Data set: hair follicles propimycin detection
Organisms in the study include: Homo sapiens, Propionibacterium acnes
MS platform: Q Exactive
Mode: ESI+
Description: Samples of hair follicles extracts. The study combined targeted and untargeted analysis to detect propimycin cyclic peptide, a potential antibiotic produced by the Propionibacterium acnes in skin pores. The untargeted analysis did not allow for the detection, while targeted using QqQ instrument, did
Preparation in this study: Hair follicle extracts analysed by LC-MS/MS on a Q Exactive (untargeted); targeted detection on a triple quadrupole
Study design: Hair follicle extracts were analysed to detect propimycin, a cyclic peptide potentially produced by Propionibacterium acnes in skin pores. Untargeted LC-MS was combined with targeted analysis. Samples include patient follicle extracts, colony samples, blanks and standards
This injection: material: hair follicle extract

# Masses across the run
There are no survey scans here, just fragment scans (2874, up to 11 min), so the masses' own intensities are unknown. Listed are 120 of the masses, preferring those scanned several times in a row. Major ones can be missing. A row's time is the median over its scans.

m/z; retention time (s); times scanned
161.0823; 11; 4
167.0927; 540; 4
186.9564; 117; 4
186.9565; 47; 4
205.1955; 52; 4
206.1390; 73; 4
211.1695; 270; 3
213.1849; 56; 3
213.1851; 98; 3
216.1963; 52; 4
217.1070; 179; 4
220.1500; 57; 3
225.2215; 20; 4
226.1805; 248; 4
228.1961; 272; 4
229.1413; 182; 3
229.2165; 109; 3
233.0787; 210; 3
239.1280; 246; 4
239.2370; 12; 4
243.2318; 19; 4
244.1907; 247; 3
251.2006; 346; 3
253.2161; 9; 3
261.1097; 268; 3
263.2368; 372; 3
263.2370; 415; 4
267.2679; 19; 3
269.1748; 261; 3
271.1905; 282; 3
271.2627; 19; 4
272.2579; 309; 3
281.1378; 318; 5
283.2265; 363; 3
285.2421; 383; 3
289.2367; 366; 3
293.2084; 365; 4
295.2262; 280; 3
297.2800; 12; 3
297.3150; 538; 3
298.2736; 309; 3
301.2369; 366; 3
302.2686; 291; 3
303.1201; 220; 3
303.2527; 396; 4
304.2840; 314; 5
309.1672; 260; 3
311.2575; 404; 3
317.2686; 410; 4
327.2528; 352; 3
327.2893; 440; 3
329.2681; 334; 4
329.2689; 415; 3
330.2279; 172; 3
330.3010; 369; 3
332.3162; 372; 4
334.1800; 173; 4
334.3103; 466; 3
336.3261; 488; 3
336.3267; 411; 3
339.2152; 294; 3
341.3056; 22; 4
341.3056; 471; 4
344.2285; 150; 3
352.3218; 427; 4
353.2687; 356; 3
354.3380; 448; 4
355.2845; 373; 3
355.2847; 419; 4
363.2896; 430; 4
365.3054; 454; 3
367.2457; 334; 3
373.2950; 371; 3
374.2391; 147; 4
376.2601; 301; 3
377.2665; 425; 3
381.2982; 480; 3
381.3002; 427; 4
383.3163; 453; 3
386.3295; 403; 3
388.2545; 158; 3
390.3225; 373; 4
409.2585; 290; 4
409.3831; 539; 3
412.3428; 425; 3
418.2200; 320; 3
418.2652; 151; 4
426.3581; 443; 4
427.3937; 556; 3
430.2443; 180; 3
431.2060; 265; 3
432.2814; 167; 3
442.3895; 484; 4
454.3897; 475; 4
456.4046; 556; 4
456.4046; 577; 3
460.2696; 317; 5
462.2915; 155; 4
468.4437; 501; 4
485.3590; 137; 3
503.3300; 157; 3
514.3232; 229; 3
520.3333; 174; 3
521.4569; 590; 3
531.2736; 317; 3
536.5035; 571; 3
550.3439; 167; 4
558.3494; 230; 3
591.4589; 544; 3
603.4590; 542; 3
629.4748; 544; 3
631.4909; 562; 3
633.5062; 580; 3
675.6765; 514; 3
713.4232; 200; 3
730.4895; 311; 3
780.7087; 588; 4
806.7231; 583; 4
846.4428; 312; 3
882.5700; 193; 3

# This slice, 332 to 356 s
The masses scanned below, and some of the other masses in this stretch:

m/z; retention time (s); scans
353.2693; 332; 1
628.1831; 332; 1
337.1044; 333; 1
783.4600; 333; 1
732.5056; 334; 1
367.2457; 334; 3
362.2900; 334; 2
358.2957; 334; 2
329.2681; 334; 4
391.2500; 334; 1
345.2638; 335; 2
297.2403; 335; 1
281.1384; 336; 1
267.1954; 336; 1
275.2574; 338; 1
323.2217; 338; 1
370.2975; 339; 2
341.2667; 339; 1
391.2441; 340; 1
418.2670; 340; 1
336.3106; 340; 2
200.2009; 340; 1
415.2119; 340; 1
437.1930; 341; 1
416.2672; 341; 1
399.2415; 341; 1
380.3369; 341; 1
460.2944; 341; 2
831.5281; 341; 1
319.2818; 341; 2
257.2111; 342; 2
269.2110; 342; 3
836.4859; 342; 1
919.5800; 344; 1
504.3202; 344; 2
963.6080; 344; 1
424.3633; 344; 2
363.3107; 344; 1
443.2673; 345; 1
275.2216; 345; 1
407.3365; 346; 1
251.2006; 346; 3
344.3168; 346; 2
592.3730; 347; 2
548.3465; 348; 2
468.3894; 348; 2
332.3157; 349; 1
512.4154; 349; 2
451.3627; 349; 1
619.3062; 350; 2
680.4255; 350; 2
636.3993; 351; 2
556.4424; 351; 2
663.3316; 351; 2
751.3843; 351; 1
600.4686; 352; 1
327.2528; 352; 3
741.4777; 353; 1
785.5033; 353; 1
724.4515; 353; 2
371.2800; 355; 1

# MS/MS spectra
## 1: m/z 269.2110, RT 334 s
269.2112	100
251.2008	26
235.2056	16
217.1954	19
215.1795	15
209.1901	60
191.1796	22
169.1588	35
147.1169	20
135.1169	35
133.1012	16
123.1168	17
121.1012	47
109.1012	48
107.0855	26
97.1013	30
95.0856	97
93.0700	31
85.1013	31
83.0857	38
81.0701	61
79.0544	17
Composition C16H29O3+; not identified further. (p = 0.98).
Peaks:
269.2112 = C16H29O3+ precursor
251.2008 = C16H27O2+ (loss of H2O)
215.1795 = C16H23+ (loss of 3 H2O)
209.1901 = C14H25O+ (loss of C2H4O2)
191.1796 = C14H23+ (loss of C2H6O3)
169.1588 = C11H21O+
147.1169 = C11H15+
133.1012 = C10H13+
109.1012 = C8H13+
107.0855 = C8H11+
97.1013 = C7H13+
95.0856 = C7H11+
93.0700 = C7H9+
85.1013 = C6H13+
83.0857 = C6H11+
81.0701 = C6H9+
79.0544 = C6H7+

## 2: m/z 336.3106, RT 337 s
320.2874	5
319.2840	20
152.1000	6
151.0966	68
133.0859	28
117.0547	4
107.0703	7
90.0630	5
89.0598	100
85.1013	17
Triethylene Glycol Monododecyl Ether, CCCCCCCCCCCCOCCOCCOCCO or a close isomer (C18H38O4, [M+NH4]+). (p = 0.93).
Ranked candidates for C18H38O4 [M+NH4]+:
Triethylene Glycol Monododecyl Ether, CCCCCCCCCCCCOCCOCCOCCO: 0.36
2-[2-[2-(10-methylundecoxy)ethoxy]ethoxy]ethanol, CC(C)CCCCCCCCCOCCOCCOCCO: 0.06
2-[2-[2-(3-methylundecoxy)ethoxy]ethoxy]ethanol, CCCCCCCCC(C)CCOCCOCCOCCO: 0.05
2-[2-[2-(9-methylundecoxy)ethoxy]ethoxy]ethanol, CCC(C)CCCCCCCCOCCOCCOCCO: 0.04
2-[2-[2-(5-methylundecoxy)ethoxy]ethoxy]ethanol, CCCCCCC(C)CCCCOCCOCCOCCO: 0.03
other: 0.46
Peaks:
319.2840 = C18H39O4+ (loss of NH3)
151.0966 = C6H15O4+
117.0547 = C5H9O3+
107.0703 = C4H11O3+
85.1013 = C6H13+

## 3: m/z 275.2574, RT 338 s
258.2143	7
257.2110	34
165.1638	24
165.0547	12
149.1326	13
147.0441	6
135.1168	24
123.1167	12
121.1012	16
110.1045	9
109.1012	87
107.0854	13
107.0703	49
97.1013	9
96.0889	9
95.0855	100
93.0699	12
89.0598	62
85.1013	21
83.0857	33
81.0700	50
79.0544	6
Tentative composition C16H35O3+. Another ion of the same compound would help confirm this. (p = 0.82).
Peaks:
109.1012 = C8H13+
107.0854 = C8H11+
107.0703 = C4H11O3+
97.1013 = C7H13+
95.0855 = C7H11+
93.0699 = C7H9+
85.1013 = C6H13+
83.0857 = C6H11+
81.0700 = C6H9+
79.0544 = C6H7+

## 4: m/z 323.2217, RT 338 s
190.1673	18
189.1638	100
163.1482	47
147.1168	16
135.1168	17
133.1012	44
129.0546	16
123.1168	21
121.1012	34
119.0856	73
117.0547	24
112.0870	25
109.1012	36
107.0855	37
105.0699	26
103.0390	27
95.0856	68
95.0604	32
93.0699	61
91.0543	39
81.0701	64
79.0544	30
Composition C19H31O4+; not identified further. (p = 0.97).
Peaks:
189.1638 = C14H21+
163.1482 = C12H19+
147.1168 = C11H15+
133.1012 = C10H13+
129.0546 = C6H9O3+
119.0856 = C9H11+
117.0547 = C5H9O3+
109.1012 = C8H13+
107.0855 = C8H11+
105.0699 = C8H9+
103.0390 = C4H7O3+
95.0856 = C7H11+
93.0699 = C7H9+
91.0543 = C7H7+
81.0701 = C6H9+
79.0544 = C6H7+

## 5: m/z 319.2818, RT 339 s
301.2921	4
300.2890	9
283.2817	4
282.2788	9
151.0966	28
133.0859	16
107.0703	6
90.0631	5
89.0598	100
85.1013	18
Likely formula C18H38O4 ([M+H]+, ion C18H39O4+). (p = 0.94). Likely class: Organooxygen compounds.
Peaks:
151.0966 = C6H15O4+
107.0703 = C4H11O3+
85.1013 = C6H13+

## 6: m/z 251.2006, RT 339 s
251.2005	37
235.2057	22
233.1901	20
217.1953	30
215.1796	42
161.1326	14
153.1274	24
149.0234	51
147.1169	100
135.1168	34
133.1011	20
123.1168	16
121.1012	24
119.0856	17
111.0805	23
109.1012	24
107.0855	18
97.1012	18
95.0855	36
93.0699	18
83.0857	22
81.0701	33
Composition C16H27O2+; not identified further. (p = 1.00).
Peaks:
251.2005 = C16H27O2+ precursor
233.1901 = C16H25O+ (loss of H2O)
215.1796 = C16H23+ (loss of 2 H2O)
161.1326 = C12H17+ (loss of C4H10O2)
153.1274 = C10H17O+ (loss of C6H10O)
147.1169 = C11H15+
133.1011 = C10H13+
119.0856 = C9H11+
111.0805 = C7H11O+
109.1012 = C8H13+
107.0855 = C8H11+
97.1012 = C7H13+
95.0855 = C7H11+
93.0699 = C7H9+
83.0857 = C6H11+
81.0701 = C6H9+

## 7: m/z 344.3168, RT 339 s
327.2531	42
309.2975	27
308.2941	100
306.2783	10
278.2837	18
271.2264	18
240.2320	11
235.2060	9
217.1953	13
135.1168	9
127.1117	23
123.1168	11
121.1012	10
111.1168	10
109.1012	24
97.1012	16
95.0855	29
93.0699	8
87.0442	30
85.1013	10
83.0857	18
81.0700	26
Likely formula C20H41NO3 ([M+H]+, ion C20H42NO3+). (p = 0.97).
Peaks:
308.2941 = C20H38NO+ (loss of 2 H2O)
278.2837 = C19H36N+
271.2264 = C16H31O3+ (loss of C4H11N)
240.2320 = C15H30NO+
127.1117 = C8H15O+
111.1168 = C8H15+
109.1012 = C8H13+
97.1012 = C7H13+
95.0855 = C7H11+
93.0699 = C7H9+
87.0442 = C4H7O2+
85.1013 = C6H13+
83.0857 = C6H11+
81.0700 = C6H9+

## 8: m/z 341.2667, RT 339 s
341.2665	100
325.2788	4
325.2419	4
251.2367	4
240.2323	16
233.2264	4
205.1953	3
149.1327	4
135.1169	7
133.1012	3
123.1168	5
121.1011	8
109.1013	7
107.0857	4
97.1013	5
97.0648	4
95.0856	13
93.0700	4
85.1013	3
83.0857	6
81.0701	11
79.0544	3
Elutes with scan 2, and together they fit one molecule, C18H38O4, as [M+NH4]+ there and [M+Na]+ here. So this ion is probably C18H38NaO4+.
Peaks:
341.2665 = C18H38NaO4+ precursor
251.2367 = C17H31O+
233.2264 = C17H29+
205.1953 = C15H25+
133.1012 = C10H13+
109.1013 = C8H13+
107.0857 = C8H11+
97.1013 = C7H13+
97.0648 = C6H9O+
95.0856 = C7H11+
93.0700 = C7H9+
85.1013 = C6H13+
83.0857 = C6H11+
81.0701 = C6H9+
79.0544 = C6H7+

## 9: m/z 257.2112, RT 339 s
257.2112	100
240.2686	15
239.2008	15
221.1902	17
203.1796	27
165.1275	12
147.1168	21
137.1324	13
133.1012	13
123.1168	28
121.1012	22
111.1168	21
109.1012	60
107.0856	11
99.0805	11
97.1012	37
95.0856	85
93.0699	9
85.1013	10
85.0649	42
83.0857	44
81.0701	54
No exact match. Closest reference: Brassylic acid, O=C(O)CCCCCCCCCCCC(=O)O ([M+H-H2O]+ 227.1642), shifted by +30.0470 (+C2H6). That gives C15H29O3+. The formula is firmer than the structure.
Peaks:
257.2112 = C15H29O3+ precursor
239.2008 = C15H27O2+ (loss of H2O)
221.1902 = C15H25O+ (loss of 2 H2O)
203.1796 = C15H23+ (loss of 3 H2O)
137.1324 = C10H17+
111.1168 = C8H15+
109.1012 = C8H13+
107.0856 = C8H11+
99.0805 = C6H11O+
97.1012 = C7H13+
95.0856 = C7H11+
93.0699 = C7H9+
85.1013 = C6H13+
85.0649 = C5H9O+
83.0857 = C6H11+
81.0701 = C6H9+

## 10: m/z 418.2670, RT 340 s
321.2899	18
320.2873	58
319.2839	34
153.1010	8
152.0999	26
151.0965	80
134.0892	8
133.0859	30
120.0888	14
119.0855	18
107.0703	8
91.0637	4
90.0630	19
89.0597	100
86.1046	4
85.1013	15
Fragments with one fitting formula: 119.0855 C9H11+, 107.0703 C4H11O3+, 89.0597 C4H9O2+, 85.1013 C6H13+. Commonly read as 89.0597 (polyethylene glycol unit), though other structures fit.

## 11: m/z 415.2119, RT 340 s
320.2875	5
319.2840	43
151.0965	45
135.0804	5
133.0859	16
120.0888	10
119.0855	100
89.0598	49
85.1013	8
Tentative composition C24H31O6+. (p = 0.83).
Peaks:
151.0965 = C6H15O4+
135.0804 = C9H11O+
119.0855 = C9H11+
85.1013 = C6H13+

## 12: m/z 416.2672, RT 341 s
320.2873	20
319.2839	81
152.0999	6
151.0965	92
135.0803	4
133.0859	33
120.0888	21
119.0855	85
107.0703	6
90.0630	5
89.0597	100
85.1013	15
[M+NH4]+ of C18H38O7S; a weak lead is 2-[2-(2-dodecoxyethoxy)ethoxy]ethyl hydrogen sulfate, CCCCCCCCCCCCOCCOCCOCCOS(=O)(=O)O or something close to it. (p = 0.64).
Peaks:
319.2839 = C18H39O4+ (loss of H3NO3S)
151.0965 = C6H15O4+
135.0803 = C9H11O+
133.0859 = C6H13O3+
119.0855 = C9H11+
107.0703 = C4H11O3+
89.0597 = C4H9O2+
85.1013 = C6H13+

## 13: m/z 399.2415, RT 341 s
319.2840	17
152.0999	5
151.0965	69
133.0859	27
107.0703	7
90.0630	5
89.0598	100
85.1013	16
Comes out with scan 12, and the two masses fit one molecule, C18H38O7S, as [M+NH4]+ there and [M+H]+ here. [M+H]+ of C18H38O7S; a weak lead is 2-[2-(2-dodecoxyethoxy)ethoxy]ethyl hydrogen sulfate, CCCCCCCCCCCCOCCOCCOCCOS(=O)(=O)O or something close to it. (p = 0.63). Likely class: Organic sulfuric acids and derivatives.
Peaks:
319.2840 = C18H39O4+ (loss of SO3)
151.0965 = C6H15O4+
133.0859 = C6H13O3+
107.0703 = C4H11O3+
89.0598 = C4H9O2+
85.1013 = C6H13+

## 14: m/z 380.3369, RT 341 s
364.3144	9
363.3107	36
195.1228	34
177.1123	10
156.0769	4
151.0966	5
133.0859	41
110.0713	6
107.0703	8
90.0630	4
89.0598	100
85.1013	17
[M+NH4]+ of C20H42O5; probably 3,6,9,12-Tetraoxatetracosan-1-ol, CCCCCCCCCCCCOCCOCCOCCOCCO or a near isomer. (p = 0.90). Likely class: Organooxygen compounds.
Ranked candidates for C20H42O5 [M+NH4]+:
3,6,9,12-Tetraoxatetracosan-1-ol, CCCCCCCCCCCCOCCOCCOCCOCCO: 0.41
2-[2-[2-[2-(3-methylundecoxy)ethoxy]ethoxy]ethoxy]ethanol, CCCCCCCCC(C)CCOCCOCCOCCOCCO: 0.06
other: 0.53
Peaks:
363.3107 = C20H43O5+ (loss of NH3)
195.1228 = C8H19O5+
151.0966 = C6H15O4+
107.0703 = C4H11O3+
85.1013 = C6H13+

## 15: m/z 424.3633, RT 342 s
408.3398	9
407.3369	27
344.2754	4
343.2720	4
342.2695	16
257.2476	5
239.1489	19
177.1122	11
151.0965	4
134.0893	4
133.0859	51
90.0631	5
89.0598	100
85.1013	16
Laureth-5, CCCCCCCCCCCCOCCOCCOCCOCCOCCO or a close isomer (C22H46O6, [M+NH4]+). (p = 0.93).
Ranked candidates for C22H46O6 [M+NH4]+:
Laureth-5, CCCCCCCCCCCCOCCOCCOCCOCCOCCO: 0.40
other: 0.60
Peaks:
407.3369 = C22H47O6+ (loss of NH3)
239.1489 = C10H23O6+
151.0965 = C6H15O4+
85.1013 = C6H13+

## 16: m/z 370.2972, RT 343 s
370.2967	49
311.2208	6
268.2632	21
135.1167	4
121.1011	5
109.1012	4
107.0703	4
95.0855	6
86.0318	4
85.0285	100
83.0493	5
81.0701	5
acylcarnitine; CAR 14:1; C21H39NO4; [M+H]+.
Peaks:
370.2967 = C21H40NO4+ precursor
311.2208 = C18H31O4+ (loss of C3H9N)
268.2632 = C17H34NO+
109.1012 = C8H13+
107.0703 = C4H11O3+
95.0855 = C7H11+
85.0285 = C4H5O2+
83.0493 = C5H7O+
81.0701 = C6H9+

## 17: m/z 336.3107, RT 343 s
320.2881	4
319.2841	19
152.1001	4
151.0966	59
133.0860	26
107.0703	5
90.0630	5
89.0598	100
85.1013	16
Triethylene Glycol Monododecyl Ether, CCCCCCCCCCCCOCCOCCOCCO or a close isomer (C18H38O4, [M+NH4]+). (p = 0.95). Likely class: Organooxygen compounds.
Ranked candidates for C18H38O4 [M+NH4]+:
Triethylene Glycol Monododecyl Ether, CCCCCCCCCCCCOCCOCCOCCO: 0.36
2-[2-[2-(10-methylundecoxy)ethoxy]ethoxy]ethanol, CC(C)CCCCCCCCCOCCOCCOCCO: 0.06
2-[2-[2-(3-methylundecoxy)ethoxy]ethoxy]ethanol, CCCCCCCCC(C)CCOCCOCCOCCO: 0.05
2-[2-[2-(9-methylundecoxy)ethoxy]ethoxy]ethanol, CCC(C)CCCCCCCCOCCOCCOCCO: 0.04
2-[2-[2-(5-methylundecoxy)ethoxy]ethoxy]ethanol, CCCCCCC(C)CCCCOCCOCCOCCO: 0.03
other: 0.46
Peaks:
319.2841 = C18H39O4+ (loss of NH3)
151.0966 = C6H15O4+
107.0703 = C4H11O3+
85.1013 = C6H13+

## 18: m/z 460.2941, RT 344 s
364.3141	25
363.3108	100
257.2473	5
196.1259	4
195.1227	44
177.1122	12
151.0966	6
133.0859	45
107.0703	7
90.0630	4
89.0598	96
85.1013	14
[M+NH4]+ of C20H42O8S; probably CCCCCCCCCCCCOCCOCCOCCOCCOS(=O)(=O)O or a near isomer. (p = 0.75). Likely class: Organic sulfuric acids and derivatives.
Peaks:
363.3108 = C20H43O5+ (loss of H3NO3S)
257.2473 = C16H33O2+
195.1227 = C8H19O5+
177.1122 = C8H17O4+
151.0966 = C6H15O4+
133.0859 = C6H13O3+
107.0703 = C4H11O3+
89.0598 = C4H9O2+
85.1013 = C6H13+

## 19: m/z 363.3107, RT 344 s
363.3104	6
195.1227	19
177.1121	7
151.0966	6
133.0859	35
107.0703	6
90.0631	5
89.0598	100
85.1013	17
Elutes with scan 14, and the two masses fit one molecule, C20H42O5, as [M+NH4]+ there and [M+H]+ here. The ion is then C20H43O5+.
Peaks:
363.3104 = C20H43O5+ precursor
195.1227 = C8H19O5+
151.0966 = C6H15O4+
107.0703 = C4H11O3+
85.1013 = C6H13+

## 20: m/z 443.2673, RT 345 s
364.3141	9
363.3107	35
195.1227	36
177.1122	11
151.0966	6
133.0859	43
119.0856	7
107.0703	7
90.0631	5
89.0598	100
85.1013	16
Appears at about the same time as scan 18, and the two masses fit one molecule, C20H42O8S, as [M+NH4]+ there and [M+H]+ here. [M+H]+ of C20H42O8S; probably CCCCCCCCCCCCOCCOCCOCCOCCOS(=O)(=O)O or a near isomer. (p = 0.73). Likely class: Organic sulfuric acids and derivatives.
Peaks:
363.3107 = C20H43O5+ (loss of SO3)
195.1227 = C8H19O5+
177.1122 = C8H17O4+
151.0966 = C6H15O4+
133.0859 = C6H13O3+
119.0856 = C9H11+
107.0703 = C4H11O3+
89.0598 = C4H9O2+
85.1013 = C6H13+

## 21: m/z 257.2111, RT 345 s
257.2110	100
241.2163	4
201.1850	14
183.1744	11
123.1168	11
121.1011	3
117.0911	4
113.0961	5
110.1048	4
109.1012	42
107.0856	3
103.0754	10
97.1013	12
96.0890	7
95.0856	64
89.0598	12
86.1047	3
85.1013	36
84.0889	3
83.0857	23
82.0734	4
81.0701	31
Composition C15H29O3+; not identified further. (p = 1.00).
Peaks:
257.2110 = C15H29O3+ precursor
201.1850 = C12H25O2+ (loss of C3H4O)
183.1744 = C12H23O+ (loss of C3H6O2)
117.0911 = C6H13O2+
113.0961 = C7H13O+
109.1012 = C8H13+
107.0856 = C8H11+
103.0754 = C5H11O2+
97.1013 = C7H13+
95.0856 = C7H11+
85.1013 = C6H13+
83.0857 = C6H11+
81.0701 = C6H9+

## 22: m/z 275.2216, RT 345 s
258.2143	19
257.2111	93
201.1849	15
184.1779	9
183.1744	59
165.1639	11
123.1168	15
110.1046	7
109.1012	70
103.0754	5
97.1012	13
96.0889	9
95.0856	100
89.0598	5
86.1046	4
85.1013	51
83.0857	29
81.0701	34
Likely the lipid MG 12:0 (C15H30O4, [M+H]+). (p = 0.88).
Peaks:
257.2111 = C15H29O3+ (loss of H2O)
201.1849 = C12H25O2+ (loss of C3H6O2)
183.1744 = C12H23O+ (loss of C3H8O3)
165.1639 = C12H21+
109.1012 = C8H13+
103.0754 = C5H11O2+
97.1012 = C7H13+
95.0856 = C7H11+
85.1013 = C6H13+
83.0857 = C6H11+
81.0701 = C6H9+

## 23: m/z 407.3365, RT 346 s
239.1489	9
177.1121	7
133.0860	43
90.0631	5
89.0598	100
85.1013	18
Elutes with scan 15, and together they fit one molecule, C22H46O6, as [M+NH4]+ there and [M+H]+ here. Level 3: C22H46O6 | [M+H]+ | Laureth-5 or isomer | CCCCCCCCCCCCOCCOCCOCCOCCOCCO Branching and double-bond position are not determined by this spectrum. Compound class: Organic oxygen compounds > Organooxygen compounds.
Peaks:
239.1489 = C10H23O6+
85.1013 = C6H13+

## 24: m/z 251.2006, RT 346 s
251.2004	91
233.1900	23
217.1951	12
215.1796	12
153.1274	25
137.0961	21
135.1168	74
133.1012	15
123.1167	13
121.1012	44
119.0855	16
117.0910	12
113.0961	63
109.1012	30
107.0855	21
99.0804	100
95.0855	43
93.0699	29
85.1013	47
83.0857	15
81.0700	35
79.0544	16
Composition C16H27O2+; not identified further. (p = 1.00).
Peaks:
251.2004 = C16H27O2+ precursor
233.1900 = C16H25O+ (loss of H2O)
215.1796 = C16H23+ (loss of 2 H2O)
153.1274 = C10H17O+ (loss of C6H10O)
137.0961 = C9H13O+
133.1012 = C10H13+
119.0855 = C9H11+
117.0910 = C6H13O2+
113.0961 = C7H13O+
109.1012 = C8H13+
107.0855 = C8H11+
99.0804 = C6H11O+
95.0855 = C7H11+
93.0699 = C7H9+
85.1013 = C6H13+
83.0857 = C6H11+
81.0700 = C6H9+
79.0544 = C6H7+

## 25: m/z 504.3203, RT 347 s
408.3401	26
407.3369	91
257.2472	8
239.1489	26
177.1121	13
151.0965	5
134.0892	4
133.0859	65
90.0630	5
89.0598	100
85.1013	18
[M+NH4]+ of C22H46O9S; probably C12-alkyl-5-ethoxy-sulfate, CCCCCCCCCCCCOCCOCCOCCOCCOCCOS(=O)(=O)O or a near isomer. (p = 0.74). Likely class: Organic sulfuric acids and derivatives.
Peaks:
407.3369 = C22H47O6+ (loss of H3NO3S)
257.2472 = C16H33O2+
239.1489 = C10H23O6+
177.1121 = C8H17O4+
151.0965 = C6H15O4+
133.0859 = C6H13O3+
89.0598 = C4H9O2+
85.1013 = C6H13+

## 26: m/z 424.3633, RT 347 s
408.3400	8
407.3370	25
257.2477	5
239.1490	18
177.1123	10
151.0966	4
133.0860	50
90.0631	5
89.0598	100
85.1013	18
Laureth-5, CCCCCCCCCCCCOCCOCCOCCOCCOCCO or a close isomer (C22H46O6, [M+NH4]+). (p = 0.95). Likely class: Organooxygen compounds.
Ranked candidates for C22H46O6 [M+NH4]+:
Laureth-5, CCCCCCCCCCCCOCCOCCOCCOCCOCCO: 0.41
other: 0.59
Peaks:
407.3370 = C22H47O6+ (loss of NH3)
239.1490 = C10H23O6+
151.0966 = C6H15O4+
85.1013 = C6H13+

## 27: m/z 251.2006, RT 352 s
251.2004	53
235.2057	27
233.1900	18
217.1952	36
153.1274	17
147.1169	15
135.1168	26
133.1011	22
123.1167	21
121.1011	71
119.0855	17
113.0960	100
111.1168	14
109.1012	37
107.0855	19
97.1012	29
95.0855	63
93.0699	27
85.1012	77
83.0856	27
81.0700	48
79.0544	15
Composition C16H27O2+; not identified further. (p = 1.00).
Peaks:
251.2004 = C16H27O2+ precursor
233.1900 = C16H25O+ (loss of H2O)
153.1274 = C10H17O+ (loss of C6H10O)
147.1169 = C11H15+
133.1011 = C10H13+
119.0855 = C9H11+
113.0960 = C7H13O+
111.1168 = C8H15+
109.1012 = C8H13+
107.0855 = C8H11+
97.1012 = C7H13+
95.0855 = C7H11+
93.0699 = C7H9+
85.1012 = C6H13+
83.0856 = C6H11+
81.0700 = C6H9+
79.0544 = C6H7+

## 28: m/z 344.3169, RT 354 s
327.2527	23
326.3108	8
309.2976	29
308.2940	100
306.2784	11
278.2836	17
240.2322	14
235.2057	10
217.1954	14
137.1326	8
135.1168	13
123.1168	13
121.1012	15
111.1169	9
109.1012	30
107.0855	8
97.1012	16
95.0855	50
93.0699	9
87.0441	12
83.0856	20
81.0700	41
Likely formula C20H41NO3 ([M+H]+, ion C20H42NO3+). (p = 0.96).
Peaks:
308.2940 = C20H38NO+ (loss of 2 H2O)
278.2836 = C19H36N+
240.2322 = C15H30NO+
137.1326 = C10H17+
111.1169 = C8H15+
109.1012 = C8H13+
107.0855 = C8H11+
97.1012 = C7H13+
95.0855 = C7H11+
93.0699 = C7H9+
87.0441 = C4H7O2+
83.0856 = C6H11+
81.0700 = C6H9+

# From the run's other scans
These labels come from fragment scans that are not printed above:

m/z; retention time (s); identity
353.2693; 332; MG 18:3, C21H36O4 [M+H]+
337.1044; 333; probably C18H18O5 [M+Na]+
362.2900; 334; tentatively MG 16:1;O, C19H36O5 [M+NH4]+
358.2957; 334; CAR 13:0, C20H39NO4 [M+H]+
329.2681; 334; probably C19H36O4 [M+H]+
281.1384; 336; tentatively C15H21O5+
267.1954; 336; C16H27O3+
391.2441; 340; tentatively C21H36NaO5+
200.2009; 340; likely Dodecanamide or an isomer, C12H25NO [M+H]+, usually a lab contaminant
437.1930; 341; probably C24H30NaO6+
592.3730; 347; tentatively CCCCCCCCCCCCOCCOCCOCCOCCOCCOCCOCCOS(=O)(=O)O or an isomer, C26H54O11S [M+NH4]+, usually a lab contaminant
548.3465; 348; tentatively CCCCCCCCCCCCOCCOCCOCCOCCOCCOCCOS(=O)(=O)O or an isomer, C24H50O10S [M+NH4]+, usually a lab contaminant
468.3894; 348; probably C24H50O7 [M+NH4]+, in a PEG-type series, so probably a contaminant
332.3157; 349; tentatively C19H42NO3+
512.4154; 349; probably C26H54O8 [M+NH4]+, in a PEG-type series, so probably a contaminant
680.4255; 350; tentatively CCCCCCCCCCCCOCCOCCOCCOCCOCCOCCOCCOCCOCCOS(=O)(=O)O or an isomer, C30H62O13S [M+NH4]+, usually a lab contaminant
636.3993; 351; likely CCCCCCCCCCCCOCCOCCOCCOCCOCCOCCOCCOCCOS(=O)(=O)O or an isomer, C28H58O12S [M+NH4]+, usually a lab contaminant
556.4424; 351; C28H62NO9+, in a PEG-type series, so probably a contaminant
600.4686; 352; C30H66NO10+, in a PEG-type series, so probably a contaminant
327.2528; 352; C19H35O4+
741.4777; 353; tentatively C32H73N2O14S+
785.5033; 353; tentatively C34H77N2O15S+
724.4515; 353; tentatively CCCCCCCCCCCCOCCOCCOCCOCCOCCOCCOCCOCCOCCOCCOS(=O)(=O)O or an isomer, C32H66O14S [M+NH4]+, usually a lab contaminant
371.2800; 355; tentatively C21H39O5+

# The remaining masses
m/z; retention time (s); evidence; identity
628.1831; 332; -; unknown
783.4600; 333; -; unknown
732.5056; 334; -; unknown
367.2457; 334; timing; probably [M+Na]+ of the molecule that gives 362.2900 (tentatively MG 16:1;O)
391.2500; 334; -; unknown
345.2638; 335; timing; probably [M+H]+ of the molecule that gives 362.2900 (tentatively MG 16:1;O)
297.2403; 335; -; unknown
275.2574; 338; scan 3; tentatively C16H35O3+
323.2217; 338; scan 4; C19H31O4+
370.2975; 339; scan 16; CAR 14:1, C21H39NO4 [M+H]+
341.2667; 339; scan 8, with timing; probably [M+Na]+ of the molecule that gives 336.3106 (Triethylene Glycol Monododecyl Ether or an isomer), usually a lab contaminant
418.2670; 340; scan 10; unknown
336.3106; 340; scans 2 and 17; Triethylene Glycol Monododecyl Ether or an isomer, C18H38O4 [M+NH4]+, usually a lab contaminant
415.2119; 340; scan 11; tentatively C24H31O6+
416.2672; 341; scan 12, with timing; probably [M+NH4]+ of the molecule that gives 399.2415 (C18H38O7S), usually a lab contaminant
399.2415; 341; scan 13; tentatively 2-[2-(2-dodecoxyethoxy)ethoxy]ethyl hydrogen sulfate or an isomer, C18H38O7S [M+H]+, usually a lab contaminant
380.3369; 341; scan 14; likely 3,6,9,12-Tetraoxatetracosan-1-ol or an isomer, C20H42O5 [M+NH4]+, usually a lab contaminant
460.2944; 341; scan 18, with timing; probably [M+NH4]+ of the molecule that gives 443.2673 (likely CCCCCCCCCCCCOCCOCCOCCOCCOS(=O)(=O)O or an isomer), usually a lab contaminant
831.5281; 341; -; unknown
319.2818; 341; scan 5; probably C18H38O4 [M+H]+
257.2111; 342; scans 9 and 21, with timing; probably [M+H-H2O]+ of the molecule that gives 275.2216 (likely MG 12:0)
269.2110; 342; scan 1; C16H29O3+
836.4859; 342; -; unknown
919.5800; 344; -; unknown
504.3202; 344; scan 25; likely C12-alkyl-5-ethoxy-sulfate or an isomer, C22H46O9S [M+NH4]+, usually a lab contaminant
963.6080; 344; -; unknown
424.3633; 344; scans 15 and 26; Laureth-5 or an isomer, C22H46O6 [M+NH4]+, usually a lab contaminant
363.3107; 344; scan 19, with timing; probably [M+H]+ of the molecule that gives 380.3369 (likely 3,6,9,12-Tetraoxatetracosan-1-ol or an isomer), usually a lab contaminant
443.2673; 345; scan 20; likely CCCCCCCCCCCCOCCOCCOCCOCCOS(=O)(=O)O or an isomer, C20H42O8S [M+H]+, usually a lab contaminant
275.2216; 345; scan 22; likely MG 12:0, C15H30O4 [M+H]+
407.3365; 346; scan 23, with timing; probably [M+H]+ of the molecule that gives 424.3633 (Laureth-5 or an isomer), usually a lab contaminant
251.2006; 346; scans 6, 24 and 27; C16H27O2+
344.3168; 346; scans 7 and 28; probably C20H41NO3 [M+H]+
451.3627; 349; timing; probably [M+H]+ of the molecule that gives 468.3894 (C24H50O7), in a PEG-type series, so probably a contaminant
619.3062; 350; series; likely a PEG-type polymer or detergent, in a series 44.026 Da apart in neutral mass
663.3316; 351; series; likely a PEG-type polymer or detergent, in a series 44.026 Da apart in neutral mass
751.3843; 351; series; likely a PEG-type polymer or detergent, in a series 44.026 Da apart in neutral mass

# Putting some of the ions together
- At 334 s, 3 masses probably come from one molecule, tentatively MG 16:1;O (C19H36O5): 362.2900 [M+NH4]+, 345.2638 [M+H]+ and 367.2457 [M+Na]+.
- At 340 s, 2 masses probably come from one molecule, Triethylene Glycol Monododecyl Ether or an isomer (C18H38O4), usually a lab contaminant: 336.3106 [M+NH4]+ and 341.2667 [M+Na]+.
- At 341 s, 2 masses probably come from one molecule, tentatively 2-[2-(2-dodecoxyethoxy)ethoxy]ethyl hydrogen sulfate or an isomer (C18H38O7S), usually a lab contaminant: 399.2415 [M+H]+ and 416.2672 [M+NH4]+.
- At 341 s, 2 masses probably come from one molecule, likely 3,6,9,12-Tetraoxatetracosan-1-ol or an isomer (C20H42O5), usually a lab contaminant: 380.3369 [M+NH4]+ and 363.3107 [M+H]+.
- At 344 s, 2 masses probably come from one molecule, Laureth-5 or an isomer (C22H46O6), usually a lab contaminant: 424.3633 [M+NH4]+ and 407.3365 [M+H]+.
- At 345 s, 2 masses probably come from one molecule, likely CCCCCCCCCCCCOCCOCCOCCOCCOS(=O)(=O)O or an isomer (C20H42O8S), usually a lab contaminant: 443.2673 [M+H]+ and 460.2944 [M+NH4]+.
- At 345 s, 2 masses probably come from one molecule, likely MG 12:0 (C15H30O4): 275.2216 [M+H]+ and 257.2111 [M+H-H2O]+.
- At 348 s, 2 masses probably come from one molecule, C24H50O7, in a PEG-type series, so probably a contaminant: 468.3894 [M+NH4]+ and 451.3627 [M+H]+.